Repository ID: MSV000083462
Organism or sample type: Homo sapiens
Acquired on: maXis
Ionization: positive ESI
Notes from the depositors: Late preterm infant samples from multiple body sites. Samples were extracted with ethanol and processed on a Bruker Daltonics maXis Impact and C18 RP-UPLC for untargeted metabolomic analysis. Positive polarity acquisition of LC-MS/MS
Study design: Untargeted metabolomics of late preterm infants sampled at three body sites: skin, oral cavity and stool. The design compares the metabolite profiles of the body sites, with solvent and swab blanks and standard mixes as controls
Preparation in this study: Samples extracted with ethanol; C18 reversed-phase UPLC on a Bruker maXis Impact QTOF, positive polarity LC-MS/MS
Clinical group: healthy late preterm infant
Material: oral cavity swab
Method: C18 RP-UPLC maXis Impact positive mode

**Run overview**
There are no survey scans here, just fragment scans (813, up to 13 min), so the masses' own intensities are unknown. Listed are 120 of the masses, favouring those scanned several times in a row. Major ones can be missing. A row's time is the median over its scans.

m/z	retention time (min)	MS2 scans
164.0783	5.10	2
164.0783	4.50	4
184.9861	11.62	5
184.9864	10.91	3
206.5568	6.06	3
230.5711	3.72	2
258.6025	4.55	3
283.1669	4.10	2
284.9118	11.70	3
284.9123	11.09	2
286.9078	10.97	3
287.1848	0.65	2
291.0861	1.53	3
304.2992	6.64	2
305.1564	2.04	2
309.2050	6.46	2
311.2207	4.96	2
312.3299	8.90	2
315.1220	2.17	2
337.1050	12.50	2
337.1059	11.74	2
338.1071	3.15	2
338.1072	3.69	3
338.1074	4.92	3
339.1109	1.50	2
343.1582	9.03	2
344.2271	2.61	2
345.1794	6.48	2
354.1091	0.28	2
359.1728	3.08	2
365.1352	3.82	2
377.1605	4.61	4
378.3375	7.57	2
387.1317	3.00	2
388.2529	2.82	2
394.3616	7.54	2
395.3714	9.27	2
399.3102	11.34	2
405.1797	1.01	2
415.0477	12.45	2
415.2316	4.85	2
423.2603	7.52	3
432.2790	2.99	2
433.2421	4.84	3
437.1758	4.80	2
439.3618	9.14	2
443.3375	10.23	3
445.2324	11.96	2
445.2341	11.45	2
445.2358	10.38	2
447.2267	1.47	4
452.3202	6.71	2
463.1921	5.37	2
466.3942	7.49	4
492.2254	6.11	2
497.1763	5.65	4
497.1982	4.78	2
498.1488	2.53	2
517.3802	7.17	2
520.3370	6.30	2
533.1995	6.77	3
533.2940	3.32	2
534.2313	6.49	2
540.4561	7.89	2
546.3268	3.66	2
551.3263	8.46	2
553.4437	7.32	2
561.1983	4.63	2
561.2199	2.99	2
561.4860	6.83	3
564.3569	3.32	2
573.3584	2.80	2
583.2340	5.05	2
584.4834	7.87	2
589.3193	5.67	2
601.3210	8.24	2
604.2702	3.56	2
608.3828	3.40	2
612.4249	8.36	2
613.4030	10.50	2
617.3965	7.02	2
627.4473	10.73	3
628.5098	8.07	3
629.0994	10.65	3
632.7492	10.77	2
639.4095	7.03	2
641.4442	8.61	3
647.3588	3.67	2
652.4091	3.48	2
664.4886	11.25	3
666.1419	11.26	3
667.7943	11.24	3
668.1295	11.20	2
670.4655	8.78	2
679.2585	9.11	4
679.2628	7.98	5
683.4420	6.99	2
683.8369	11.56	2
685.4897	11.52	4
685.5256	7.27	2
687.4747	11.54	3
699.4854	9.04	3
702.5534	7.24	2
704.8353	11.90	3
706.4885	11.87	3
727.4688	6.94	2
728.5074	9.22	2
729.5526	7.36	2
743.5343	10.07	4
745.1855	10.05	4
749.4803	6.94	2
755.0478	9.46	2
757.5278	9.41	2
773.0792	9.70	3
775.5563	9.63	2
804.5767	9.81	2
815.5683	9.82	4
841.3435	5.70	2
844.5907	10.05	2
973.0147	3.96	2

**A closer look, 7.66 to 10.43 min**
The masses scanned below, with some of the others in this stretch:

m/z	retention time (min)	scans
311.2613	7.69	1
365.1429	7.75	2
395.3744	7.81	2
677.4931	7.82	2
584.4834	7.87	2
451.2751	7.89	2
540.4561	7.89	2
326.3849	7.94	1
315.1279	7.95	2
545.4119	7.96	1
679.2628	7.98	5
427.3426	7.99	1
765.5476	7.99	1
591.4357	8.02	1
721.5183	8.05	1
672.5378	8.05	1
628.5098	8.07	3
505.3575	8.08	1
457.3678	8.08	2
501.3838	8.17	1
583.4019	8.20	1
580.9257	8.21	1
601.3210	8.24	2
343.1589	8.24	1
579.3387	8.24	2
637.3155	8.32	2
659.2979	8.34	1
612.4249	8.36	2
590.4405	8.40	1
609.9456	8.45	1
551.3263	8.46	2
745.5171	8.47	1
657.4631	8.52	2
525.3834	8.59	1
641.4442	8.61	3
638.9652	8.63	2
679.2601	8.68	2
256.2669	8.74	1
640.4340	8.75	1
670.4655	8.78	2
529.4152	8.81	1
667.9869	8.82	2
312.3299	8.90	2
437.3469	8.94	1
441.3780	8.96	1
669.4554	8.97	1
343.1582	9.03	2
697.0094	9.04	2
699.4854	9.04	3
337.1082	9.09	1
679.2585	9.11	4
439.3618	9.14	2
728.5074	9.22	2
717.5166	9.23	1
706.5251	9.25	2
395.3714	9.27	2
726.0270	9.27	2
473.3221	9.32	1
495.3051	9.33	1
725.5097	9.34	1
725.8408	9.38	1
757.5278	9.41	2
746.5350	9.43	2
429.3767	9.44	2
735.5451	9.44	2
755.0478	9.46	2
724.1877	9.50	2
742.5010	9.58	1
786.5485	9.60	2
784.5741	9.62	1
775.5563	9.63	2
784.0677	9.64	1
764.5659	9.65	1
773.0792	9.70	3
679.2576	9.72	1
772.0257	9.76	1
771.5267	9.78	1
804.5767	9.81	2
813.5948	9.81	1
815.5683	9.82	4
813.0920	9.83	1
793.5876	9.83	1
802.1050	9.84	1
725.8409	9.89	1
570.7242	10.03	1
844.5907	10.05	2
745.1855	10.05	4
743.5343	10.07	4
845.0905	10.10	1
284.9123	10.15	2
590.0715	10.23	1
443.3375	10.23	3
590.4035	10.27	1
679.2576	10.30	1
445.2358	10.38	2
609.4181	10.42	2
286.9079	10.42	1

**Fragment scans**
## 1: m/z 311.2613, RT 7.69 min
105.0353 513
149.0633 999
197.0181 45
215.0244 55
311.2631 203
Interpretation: Best ion formula, uncertain: C19H35O3+. Another ion of the same compound would help confirm this. Much of the strong signal is not assigned to this ion.

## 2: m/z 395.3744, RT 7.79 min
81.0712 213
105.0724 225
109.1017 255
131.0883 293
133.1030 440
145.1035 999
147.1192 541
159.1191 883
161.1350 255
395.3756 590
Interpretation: Low-mass fragments fit 109.1017 C8H13+, 81.0712 C6H9+. No formula scored well. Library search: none.

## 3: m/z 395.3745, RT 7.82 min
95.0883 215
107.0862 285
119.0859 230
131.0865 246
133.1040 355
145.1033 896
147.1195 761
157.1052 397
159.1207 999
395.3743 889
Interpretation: Low-mass fragments fit 107.0862 C8H11+. No formula scored well. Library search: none.

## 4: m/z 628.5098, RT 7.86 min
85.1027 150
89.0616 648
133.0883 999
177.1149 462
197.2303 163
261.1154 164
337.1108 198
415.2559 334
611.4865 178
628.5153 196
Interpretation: Low-mass fragments fit 85.1027 C6H13+. No formula scored well. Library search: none.

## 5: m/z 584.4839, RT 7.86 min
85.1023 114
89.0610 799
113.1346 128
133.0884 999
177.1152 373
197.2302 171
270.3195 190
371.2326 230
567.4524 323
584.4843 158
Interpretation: Best ion formula, uncertain: C34H66NO6+. The call may need more than this one scan. Estimated probability 0.51.
Peak formulas, by exact mass: 584.4843 = C34H66NO6+ (precursor); 85.1023 = C6H13+

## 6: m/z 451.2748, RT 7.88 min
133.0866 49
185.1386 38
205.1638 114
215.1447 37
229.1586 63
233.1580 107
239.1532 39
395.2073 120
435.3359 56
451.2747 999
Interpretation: Neutral losses: C4H8 to 395.2073. No formula scored well. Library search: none.

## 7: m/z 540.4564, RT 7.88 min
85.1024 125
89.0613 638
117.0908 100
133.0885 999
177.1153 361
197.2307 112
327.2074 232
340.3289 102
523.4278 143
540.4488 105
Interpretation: Best ion formula, uncertain: C32H62NO5+. This scan alone may not settle the call. Estimated probability 0.66.
Peak formulas, by exact mass: 117.0908 = C6H13O2+; 85.1024 = C6H13+

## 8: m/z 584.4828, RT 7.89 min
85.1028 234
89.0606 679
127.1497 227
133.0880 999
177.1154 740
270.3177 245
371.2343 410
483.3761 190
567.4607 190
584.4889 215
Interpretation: Low-mass fragments fit 127.1497 C9H19+, 89.0606 C4H9O2+, 85.1028 C6H13+. Commonly read as 89.0606 (polyethylene glycol unit), though other structures fit. No formula scored well. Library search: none.

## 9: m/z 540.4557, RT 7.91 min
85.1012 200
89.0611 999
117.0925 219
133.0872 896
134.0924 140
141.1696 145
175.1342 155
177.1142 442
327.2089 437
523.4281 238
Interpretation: Neutral losses: NH3 to 523.4281. Low-mass fragments fit 117.0925 C6H13O2+, 89.0611 C4H9O2+, 85.1012 C6H13+. Commonly read as 89.0611 (polyethylene glycol unit), though other structures fit. No formula scored well. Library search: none.

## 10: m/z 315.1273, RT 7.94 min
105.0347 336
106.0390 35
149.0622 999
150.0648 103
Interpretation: Best ion formula, uncertain: C18H19O5+. Much of the strong signal is not assigned to this ion.

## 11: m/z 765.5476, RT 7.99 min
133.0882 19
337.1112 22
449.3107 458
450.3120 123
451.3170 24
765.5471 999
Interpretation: Best ion formula, uncertain: C42H79NaO8P+. Another ion of the same compound would help confirm this.

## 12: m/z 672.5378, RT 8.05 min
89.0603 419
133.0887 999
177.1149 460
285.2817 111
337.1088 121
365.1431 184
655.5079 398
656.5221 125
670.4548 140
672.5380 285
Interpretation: Best ion formula, uncertain: C38H74NO8+. This scan alone may not settle the call. Estimated probability 0.73.
Peak formulas, by exact mass: 672.5380 = C38H74NO8+ (precursor); 655.5079 = C38H71O8+ (NH3 lost)

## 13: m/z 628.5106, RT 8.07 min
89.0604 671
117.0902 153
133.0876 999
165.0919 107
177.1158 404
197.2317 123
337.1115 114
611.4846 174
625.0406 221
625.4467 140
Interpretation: Neutral losses: NH3 to 611.4846. Low-mass fragments fit 89.0604 C4H9O2+. Commonly read as 89.0604 (polyethylene glycol unit), though other structures fit. No formula scored well. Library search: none.

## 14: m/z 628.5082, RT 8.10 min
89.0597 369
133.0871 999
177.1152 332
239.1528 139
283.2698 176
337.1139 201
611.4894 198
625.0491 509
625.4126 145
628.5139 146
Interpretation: Best ion formula, uncertain: C32H70NO10+. This scan alone may not settle the call. Estimated probability 0.69.
Peak formulas, by exact mass: 133.0871 = C6H13O3+; 89.0597 = C4H9O2+

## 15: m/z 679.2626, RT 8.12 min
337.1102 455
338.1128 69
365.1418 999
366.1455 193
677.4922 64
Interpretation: Tentative formulas, best first: C33H43O15+, score 0.28. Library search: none.

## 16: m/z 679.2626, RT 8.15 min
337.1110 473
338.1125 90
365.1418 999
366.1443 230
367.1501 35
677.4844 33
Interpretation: Tentative formulas, best first: C33H43O15+, score 0.28. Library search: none.

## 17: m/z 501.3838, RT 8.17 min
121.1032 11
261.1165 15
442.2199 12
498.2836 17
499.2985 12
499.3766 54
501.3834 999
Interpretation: Best ion formula, uncertain: C32H51O4+. The selected precursor is its M+2 isotope peak.

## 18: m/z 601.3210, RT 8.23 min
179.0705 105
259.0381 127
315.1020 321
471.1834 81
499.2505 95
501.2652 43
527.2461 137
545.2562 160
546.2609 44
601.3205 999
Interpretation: Neutral losses: C4H8 to 545.2562. Tentative formulas, best first: C30H49O12+, score 0.30. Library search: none.

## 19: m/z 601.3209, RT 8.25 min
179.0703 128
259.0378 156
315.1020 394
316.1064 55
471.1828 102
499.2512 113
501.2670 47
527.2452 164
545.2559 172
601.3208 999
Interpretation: Neutral losses: C4H8 to 545.2559. Tentative formulas, best first: C30H49O12+, score 0.17. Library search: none.

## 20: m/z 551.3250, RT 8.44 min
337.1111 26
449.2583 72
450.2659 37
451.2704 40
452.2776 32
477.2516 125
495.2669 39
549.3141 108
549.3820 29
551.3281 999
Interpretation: C33H44FN2O4+; most likely C33H43FN2O4 as [M+H]+. No structure assigned. This scan alone may not settle the call. Estimated probability 0.70.
Peak formulas, by exact mass: 551.3281 = C33H44FN2O4+ (precursor); 495.2669 = C29H36FN2O4+ (C4H8 lost); 477.2516 = C29H34FN2O3+ (C4H10O lost); 450.2659 = C28H36NO4+
Candidates for C33H43FN2O4 [M+H]+, with the chance of each: Cc1nc2c(cc(C3CCC(C)(C)CC3)n2C)c(-c2cc(F)c3c(c2C)CCCO3)c1C(OC(C)(C)C)C(=O)O (0.27); something else (0.73)

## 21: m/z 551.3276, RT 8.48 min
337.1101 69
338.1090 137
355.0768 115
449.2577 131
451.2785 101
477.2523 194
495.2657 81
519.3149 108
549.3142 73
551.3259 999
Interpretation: C33H44FN2O4+; most likely C33H43FN2O4 as [M+H]+. No structure assigned. This scan alone may not settle the call. Estimated probability 0.71.
Peak formulas, by exact mass: 551.3259 = C33H44FN2O4+ (precursor); 495.2657 = C29H36FN2O4+ (C4H8 lost); 477.2523 = C29H34FN2O3+ (C4H10O lost)
Candidates for C33H43FN2O4 [M+H]+, with the chance of each: Cc1nc2c(cc(C3CCC(C)(C)CC3)n2C)c(-c2cc(F)c3c(c2C)CCCO3)c1C(OC(C)(C)C)C(=O)O (0.27); something else (0.73)

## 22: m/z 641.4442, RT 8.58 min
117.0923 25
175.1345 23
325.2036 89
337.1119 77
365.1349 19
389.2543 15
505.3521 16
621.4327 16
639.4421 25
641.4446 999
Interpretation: Neutral losses: HF to 621.4327. Low-mass fragments fit 117.0923 C6H13O2+. No formula scored well. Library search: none.

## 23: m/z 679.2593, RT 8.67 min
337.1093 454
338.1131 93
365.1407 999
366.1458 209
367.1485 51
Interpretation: Tentative formulas, best first: C33H43O15+, score 0.35; C31H44NaO15+, score 0.10. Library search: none.

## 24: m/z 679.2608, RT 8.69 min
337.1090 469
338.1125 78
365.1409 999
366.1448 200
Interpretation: Tentative formulas, best first: C33H43O15+, score 0.33. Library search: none.

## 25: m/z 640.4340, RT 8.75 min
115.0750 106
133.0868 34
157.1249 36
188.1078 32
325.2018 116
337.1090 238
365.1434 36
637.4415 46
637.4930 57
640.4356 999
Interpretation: Tentative formulas, best first: C35H63NO7P+, score 0.19. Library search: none.

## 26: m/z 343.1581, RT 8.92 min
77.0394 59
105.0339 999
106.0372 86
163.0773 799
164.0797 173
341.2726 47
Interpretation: Tentatively Di(propylene glycol) dibenzoate, CC(COCC(C)OC(=O)c1ccccc1)OC(=O)c1ccccc1 or a related isomer (C20H22O5, [M+H]+). Estimated probability 0.59. Likely class: Benzene and substituted derivatives. This scan alone may not settle the call.
Peak formulas, by exact mass: 105.0339 = C7H5O+; 77.0394 = C6H5+
Candidates for C20H22O5 [M+H]+, with the chance of each: Di(propylene glycol) dibenzoate, CC(COCC(C)OC(=O)c1ccccc1)OC(=O)c1ccccc1 (0.40); 3-(3-benzoyloxypropoxy)propyl benzoate, O=C(OCCCOCCCOC(=O)c1ccccc1)c1ccccc1 (0.18); 2-(2-benzoyloxypropoxy)propyl benzoate, CC(COC(=O)c1ccccc1)OCC(C)OC(=O)c1ccccc1 (0.12); 3-(2-benzoyloxypropoxy)propyl benzoate, CC(COCCCOC(=O)c1ccccc1)OC(=O)c1ccccc1 (0.07); something else (0.23)

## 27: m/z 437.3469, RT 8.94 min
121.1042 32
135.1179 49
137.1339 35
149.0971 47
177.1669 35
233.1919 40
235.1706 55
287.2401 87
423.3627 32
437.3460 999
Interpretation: Low-mass fragments fit 137.1339 C10H17+, 135.1179 C10H15+. No formula scored well. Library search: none.

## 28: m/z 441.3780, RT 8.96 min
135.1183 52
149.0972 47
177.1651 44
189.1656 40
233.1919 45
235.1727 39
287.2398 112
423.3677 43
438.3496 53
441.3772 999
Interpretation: Neutral losses: H2O to 423.3677. Low-mass fragments fit 135.1183 C10H15+. Tentative formulas, best first: C27H53O2S+, score 0.09. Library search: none.

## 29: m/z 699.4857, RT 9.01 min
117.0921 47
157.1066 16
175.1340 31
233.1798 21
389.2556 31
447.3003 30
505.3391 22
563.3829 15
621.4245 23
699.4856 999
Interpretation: A weak lead: PC 30:4, C38H68NO8P, [M+H]+. The selected precursor is its M+1 isotope peak. Estimated probability 0.54.

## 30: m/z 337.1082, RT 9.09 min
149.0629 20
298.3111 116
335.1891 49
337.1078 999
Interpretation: Best ion formula, uncertain: C18H18NaO5+. This scan alone may not settle the call.

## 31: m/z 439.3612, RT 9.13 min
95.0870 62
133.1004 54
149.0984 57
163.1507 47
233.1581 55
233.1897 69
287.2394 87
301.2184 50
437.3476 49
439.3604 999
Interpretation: C30H47O2+; most likely C30H46O2 as [M+H]+. No structure assigned. Estimated probability 0.79. Likely class: Prenol lipids.
Peak formulas, by exact mass: 439.3604 = C30H47O2+ (precursor); 301.2184 = C20H29O2+; 287.2394 = C20H31O+; 233.1897 = C16H25O+; 133.1004 = C10H13+; 95.0870 = C7H11+
Candidates for C30H46O2 [M+H]+, with the chance of each: CC1(CO)CCC2(C)CCC3(C)C(=CC(=O)C4C5(C)CC=CC(C)(C)C5CCC43C)C2C1 (0.06); Olean-12-ene-3,11-dione, CC1(C)CCC2(C)CCC3(C)C(=CC(=O)C4C5(C)CCC(=O)C(C)(C)C5CCC43C)C2C1 (0.05); CC1CCC2(C)CCC3(C)C(=CC(=O)C4C5(C)CCC(=O)C(C)(C)C5CCC43C)C2C1C (0.04); something else (0.85)

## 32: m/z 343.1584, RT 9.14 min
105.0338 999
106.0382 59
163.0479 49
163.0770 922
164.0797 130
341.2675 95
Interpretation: Ion formula C20H23O5+; adduct and structure open. This scan alone may not settle the call. Much of the strong signal is not assigned to this ion.

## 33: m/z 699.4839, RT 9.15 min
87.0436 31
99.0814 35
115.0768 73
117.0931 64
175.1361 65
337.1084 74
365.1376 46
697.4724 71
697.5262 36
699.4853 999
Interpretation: Best ion formula, uncertain: C38H69NO8P+. The selected precursor is its M+1 isotope peak. Estimated probability 0.66.

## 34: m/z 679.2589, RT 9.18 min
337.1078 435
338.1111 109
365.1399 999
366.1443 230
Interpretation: Tentative formulas, best first: C33H43O15+, score 0.36; C31H44NaO15+, score 0.11. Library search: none.

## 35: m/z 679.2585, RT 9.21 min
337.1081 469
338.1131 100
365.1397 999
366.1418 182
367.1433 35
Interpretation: Tentative formulas, best first: C33H43O15+, score 0.39; C31H44NaO15+, score 0.12. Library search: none.

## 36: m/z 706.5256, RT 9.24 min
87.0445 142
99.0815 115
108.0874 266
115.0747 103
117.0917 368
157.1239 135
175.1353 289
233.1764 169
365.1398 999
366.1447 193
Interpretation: Low-mass fragments fit 87.0445 C4H7O2+. No formula scored well. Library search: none.

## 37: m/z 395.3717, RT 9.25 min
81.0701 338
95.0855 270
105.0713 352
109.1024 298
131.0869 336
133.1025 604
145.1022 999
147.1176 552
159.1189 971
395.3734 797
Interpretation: Low-mass fragments fit 109.1024 C8H13+. No formula scored well. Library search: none.

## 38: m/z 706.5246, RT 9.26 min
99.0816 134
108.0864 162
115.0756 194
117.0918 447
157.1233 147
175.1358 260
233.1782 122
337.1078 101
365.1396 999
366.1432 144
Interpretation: No formula scored well. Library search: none.

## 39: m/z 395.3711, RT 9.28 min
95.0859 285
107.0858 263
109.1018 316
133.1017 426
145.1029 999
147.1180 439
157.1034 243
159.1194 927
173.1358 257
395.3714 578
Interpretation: Low-mass fragments fit 109.1018 C8H13+, 107.0858 C8H11+, 95.0859 C7H11+. No formula scored well. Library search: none.

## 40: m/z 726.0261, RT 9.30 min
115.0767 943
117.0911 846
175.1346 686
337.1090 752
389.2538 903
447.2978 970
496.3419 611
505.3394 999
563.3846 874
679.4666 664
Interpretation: Low-mass fragments fit 115.0767 C6H11O2+. No formula scored well. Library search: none.

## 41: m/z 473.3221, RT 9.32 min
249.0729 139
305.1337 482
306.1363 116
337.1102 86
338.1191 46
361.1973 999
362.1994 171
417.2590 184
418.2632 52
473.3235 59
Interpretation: Neutral losses: C4H8 to 417.2590. Tentative formulas, best first: C24H45N2O7+, score 0.20. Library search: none.

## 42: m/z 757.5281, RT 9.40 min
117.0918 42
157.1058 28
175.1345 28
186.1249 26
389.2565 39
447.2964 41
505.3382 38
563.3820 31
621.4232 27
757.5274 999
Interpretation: Best ion formula, uncertain: C42H75N2NaO6P+. Another ion of the same compound would help confirm this. Estimated probability 0.87.
Peak formulas, by exact mass: 757.5274 = C42H75N2NaO6P+ (precursor); 186.1249 = C11H17NNa+; 117.0918 = C6H13O2+

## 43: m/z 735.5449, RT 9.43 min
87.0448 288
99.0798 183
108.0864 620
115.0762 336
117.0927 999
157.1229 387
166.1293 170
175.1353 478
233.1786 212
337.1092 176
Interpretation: Best ion formula, uncertain: C42H76N2O6P+. This scan alone may not settle the call.

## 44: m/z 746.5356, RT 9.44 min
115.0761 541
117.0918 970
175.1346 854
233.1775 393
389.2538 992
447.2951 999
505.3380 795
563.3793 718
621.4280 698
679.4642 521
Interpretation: No formula scored well. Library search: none.

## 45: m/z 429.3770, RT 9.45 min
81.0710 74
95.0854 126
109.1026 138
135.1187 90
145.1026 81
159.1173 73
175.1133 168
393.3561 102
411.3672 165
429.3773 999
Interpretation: Neutral losses: H2O to 411.3672, 2 H2O to 393.3561. Low-mass fragments fit 109.1026 C8H13+, 81.0710 C6H9+. Tentative formulas, best first: C26H53O2S+, score 0.10. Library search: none.

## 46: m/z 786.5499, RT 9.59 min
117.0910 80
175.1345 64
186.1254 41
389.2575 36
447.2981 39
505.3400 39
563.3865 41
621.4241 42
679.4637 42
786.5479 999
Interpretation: A weak lead: PC O-36:6, C44H78NO7P, [M+Na]+. Another ion of the same compound would help confirm this. Estimated probability 0.64.
Peak formulas, by exact mass: 786.5479 = C44H78NNaO7P+ (precursor); 117.0910 = C6H13O2+

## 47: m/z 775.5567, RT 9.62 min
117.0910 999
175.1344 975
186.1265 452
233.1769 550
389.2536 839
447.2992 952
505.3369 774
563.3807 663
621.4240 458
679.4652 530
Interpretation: No formula scored well. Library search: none.

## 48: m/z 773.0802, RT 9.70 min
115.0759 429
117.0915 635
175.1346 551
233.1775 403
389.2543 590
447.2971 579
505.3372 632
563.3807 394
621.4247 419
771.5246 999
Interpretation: No formula scored well. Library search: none.

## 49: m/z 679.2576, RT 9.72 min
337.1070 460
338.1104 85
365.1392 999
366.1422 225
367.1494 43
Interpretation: Tentative formulas, best first: C33H43O15+, score 0.34; C31H44NaO15+, score 0.11. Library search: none.

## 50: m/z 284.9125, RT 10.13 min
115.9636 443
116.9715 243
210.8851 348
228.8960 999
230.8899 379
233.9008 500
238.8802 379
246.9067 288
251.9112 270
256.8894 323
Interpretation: Reads as inorganic or metal-containing ion. Estimated probability 0.80.

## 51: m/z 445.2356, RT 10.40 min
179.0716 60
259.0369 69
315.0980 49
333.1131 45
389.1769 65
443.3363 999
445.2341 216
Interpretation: Best ion formula, uncertain: C20H39NaO7P+. This scan alone may not settle the call. Much of the strong signal is not assigned to this ion.

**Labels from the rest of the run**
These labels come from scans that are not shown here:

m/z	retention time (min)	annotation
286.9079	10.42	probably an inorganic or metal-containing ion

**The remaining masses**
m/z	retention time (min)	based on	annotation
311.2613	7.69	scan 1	tentatively C19H35O3+ (the spectrum may be mixed)
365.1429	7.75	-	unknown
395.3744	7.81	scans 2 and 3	unknown
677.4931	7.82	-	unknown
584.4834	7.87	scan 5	tentatively C34H66NO6+
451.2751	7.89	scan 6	unknown
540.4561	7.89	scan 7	tentatively C32H62NO5+
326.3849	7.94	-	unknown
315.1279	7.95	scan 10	tentatively C18H19O5+ (the spectrum may be mixed)
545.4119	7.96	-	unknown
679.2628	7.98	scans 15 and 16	unknown
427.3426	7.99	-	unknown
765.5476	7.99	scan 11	tentatively C42H79NaO8P+
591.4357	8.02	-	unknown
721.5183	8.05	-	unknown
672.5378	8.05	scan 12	tentatively C38H74NO8+
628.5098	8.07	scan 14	tentatively C32H70NO10+
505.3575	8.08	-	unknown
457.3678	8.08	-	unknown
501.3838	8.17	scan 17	perhaps an isotope peak of C32H51O4+
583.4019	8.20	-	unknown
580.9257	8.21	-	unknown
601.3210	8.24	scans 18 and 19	unknown
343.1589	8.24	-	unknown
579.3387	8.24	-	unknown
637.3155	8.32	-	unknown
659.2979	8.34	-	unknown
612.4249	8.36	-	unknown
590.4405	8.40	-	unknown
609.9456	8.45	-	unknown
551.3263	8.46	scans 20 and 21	probably C33H43FN2O4 [M+H]+
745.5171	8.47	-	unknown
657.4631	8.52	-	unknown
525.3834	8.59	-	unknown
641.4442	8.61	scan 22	unknown
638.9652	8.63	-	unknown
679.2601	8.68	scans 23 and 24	unknown
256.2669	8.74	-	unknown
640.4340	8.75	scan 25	unknown
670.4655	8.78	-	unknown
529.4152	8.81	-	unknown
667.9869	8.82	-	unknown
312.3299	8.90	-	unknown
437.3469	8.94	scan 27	unknown
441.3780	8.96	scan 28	unknown
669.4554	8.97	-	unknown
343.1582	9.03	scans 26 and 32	tentatively Di(propylene glycol) dibenzoate or an isomer, C20H22O5 [M+H]+, usually a lab contaminant
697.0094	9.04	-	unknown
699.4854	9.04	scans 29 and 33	perhaps an isotope peak of C38H69NO8P+
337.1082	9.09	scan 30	tentatively C18H18NaO5+
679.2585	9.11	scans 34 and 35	unknown
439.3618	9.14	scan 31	probably C30H46O2 [M+H]+
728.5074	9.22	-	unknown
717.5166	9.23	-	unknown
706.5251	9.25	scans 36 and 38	unknown
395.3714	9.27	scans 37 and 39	unknown
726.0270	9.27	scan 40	unknown
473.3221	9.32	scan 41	unknown
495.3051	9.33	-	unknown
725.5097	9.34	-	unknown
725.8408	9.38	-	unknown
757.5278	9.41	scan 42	tentatively C42H75N2NaO6P+
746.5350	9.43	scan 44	unknown
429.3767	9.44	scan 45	unknown
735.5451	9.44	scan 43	tentatively C42H76N2O6P+
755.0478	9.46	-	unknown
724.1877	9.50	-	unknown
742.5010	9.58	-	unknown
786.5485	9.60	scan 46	tentatively PC O-36:6, C44H78NO7P [M+Na]+
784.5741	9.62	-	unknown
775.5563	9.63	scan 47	unknown
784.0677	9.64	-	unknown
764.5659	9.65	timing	probably [M+H]+ of the molecule that gives 786.5485 (tentatively PC O-36:6)
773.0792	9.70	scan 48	unknown
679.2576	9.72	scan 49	unknown
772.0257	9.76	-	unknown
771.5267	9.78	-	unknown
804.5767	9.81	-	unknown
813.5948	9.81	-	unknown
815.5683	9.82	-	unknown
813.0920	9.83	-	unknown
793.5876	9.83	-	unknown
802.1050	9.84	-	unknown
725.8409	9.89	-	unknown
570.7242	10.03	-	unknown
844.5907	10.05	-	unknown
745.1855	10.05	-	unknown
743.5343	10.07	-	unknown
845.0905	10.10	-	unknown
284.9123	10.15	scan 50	probably an inorganic or metal-containing ion
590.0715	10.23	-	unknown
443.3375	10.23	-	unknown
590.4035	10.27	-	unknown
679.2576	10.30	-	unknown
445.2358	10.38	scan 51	tentatively C20H39NaO7P+ (the spectrum may be mixed)
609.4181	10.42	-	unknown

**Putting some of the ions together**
- At 9.60 min, 2 masses probably come from one molecule, tentatively PC O-36:6 (C44H78NO7P): 786.5485 [M+Na]+ and 764.5659 [M+H]+.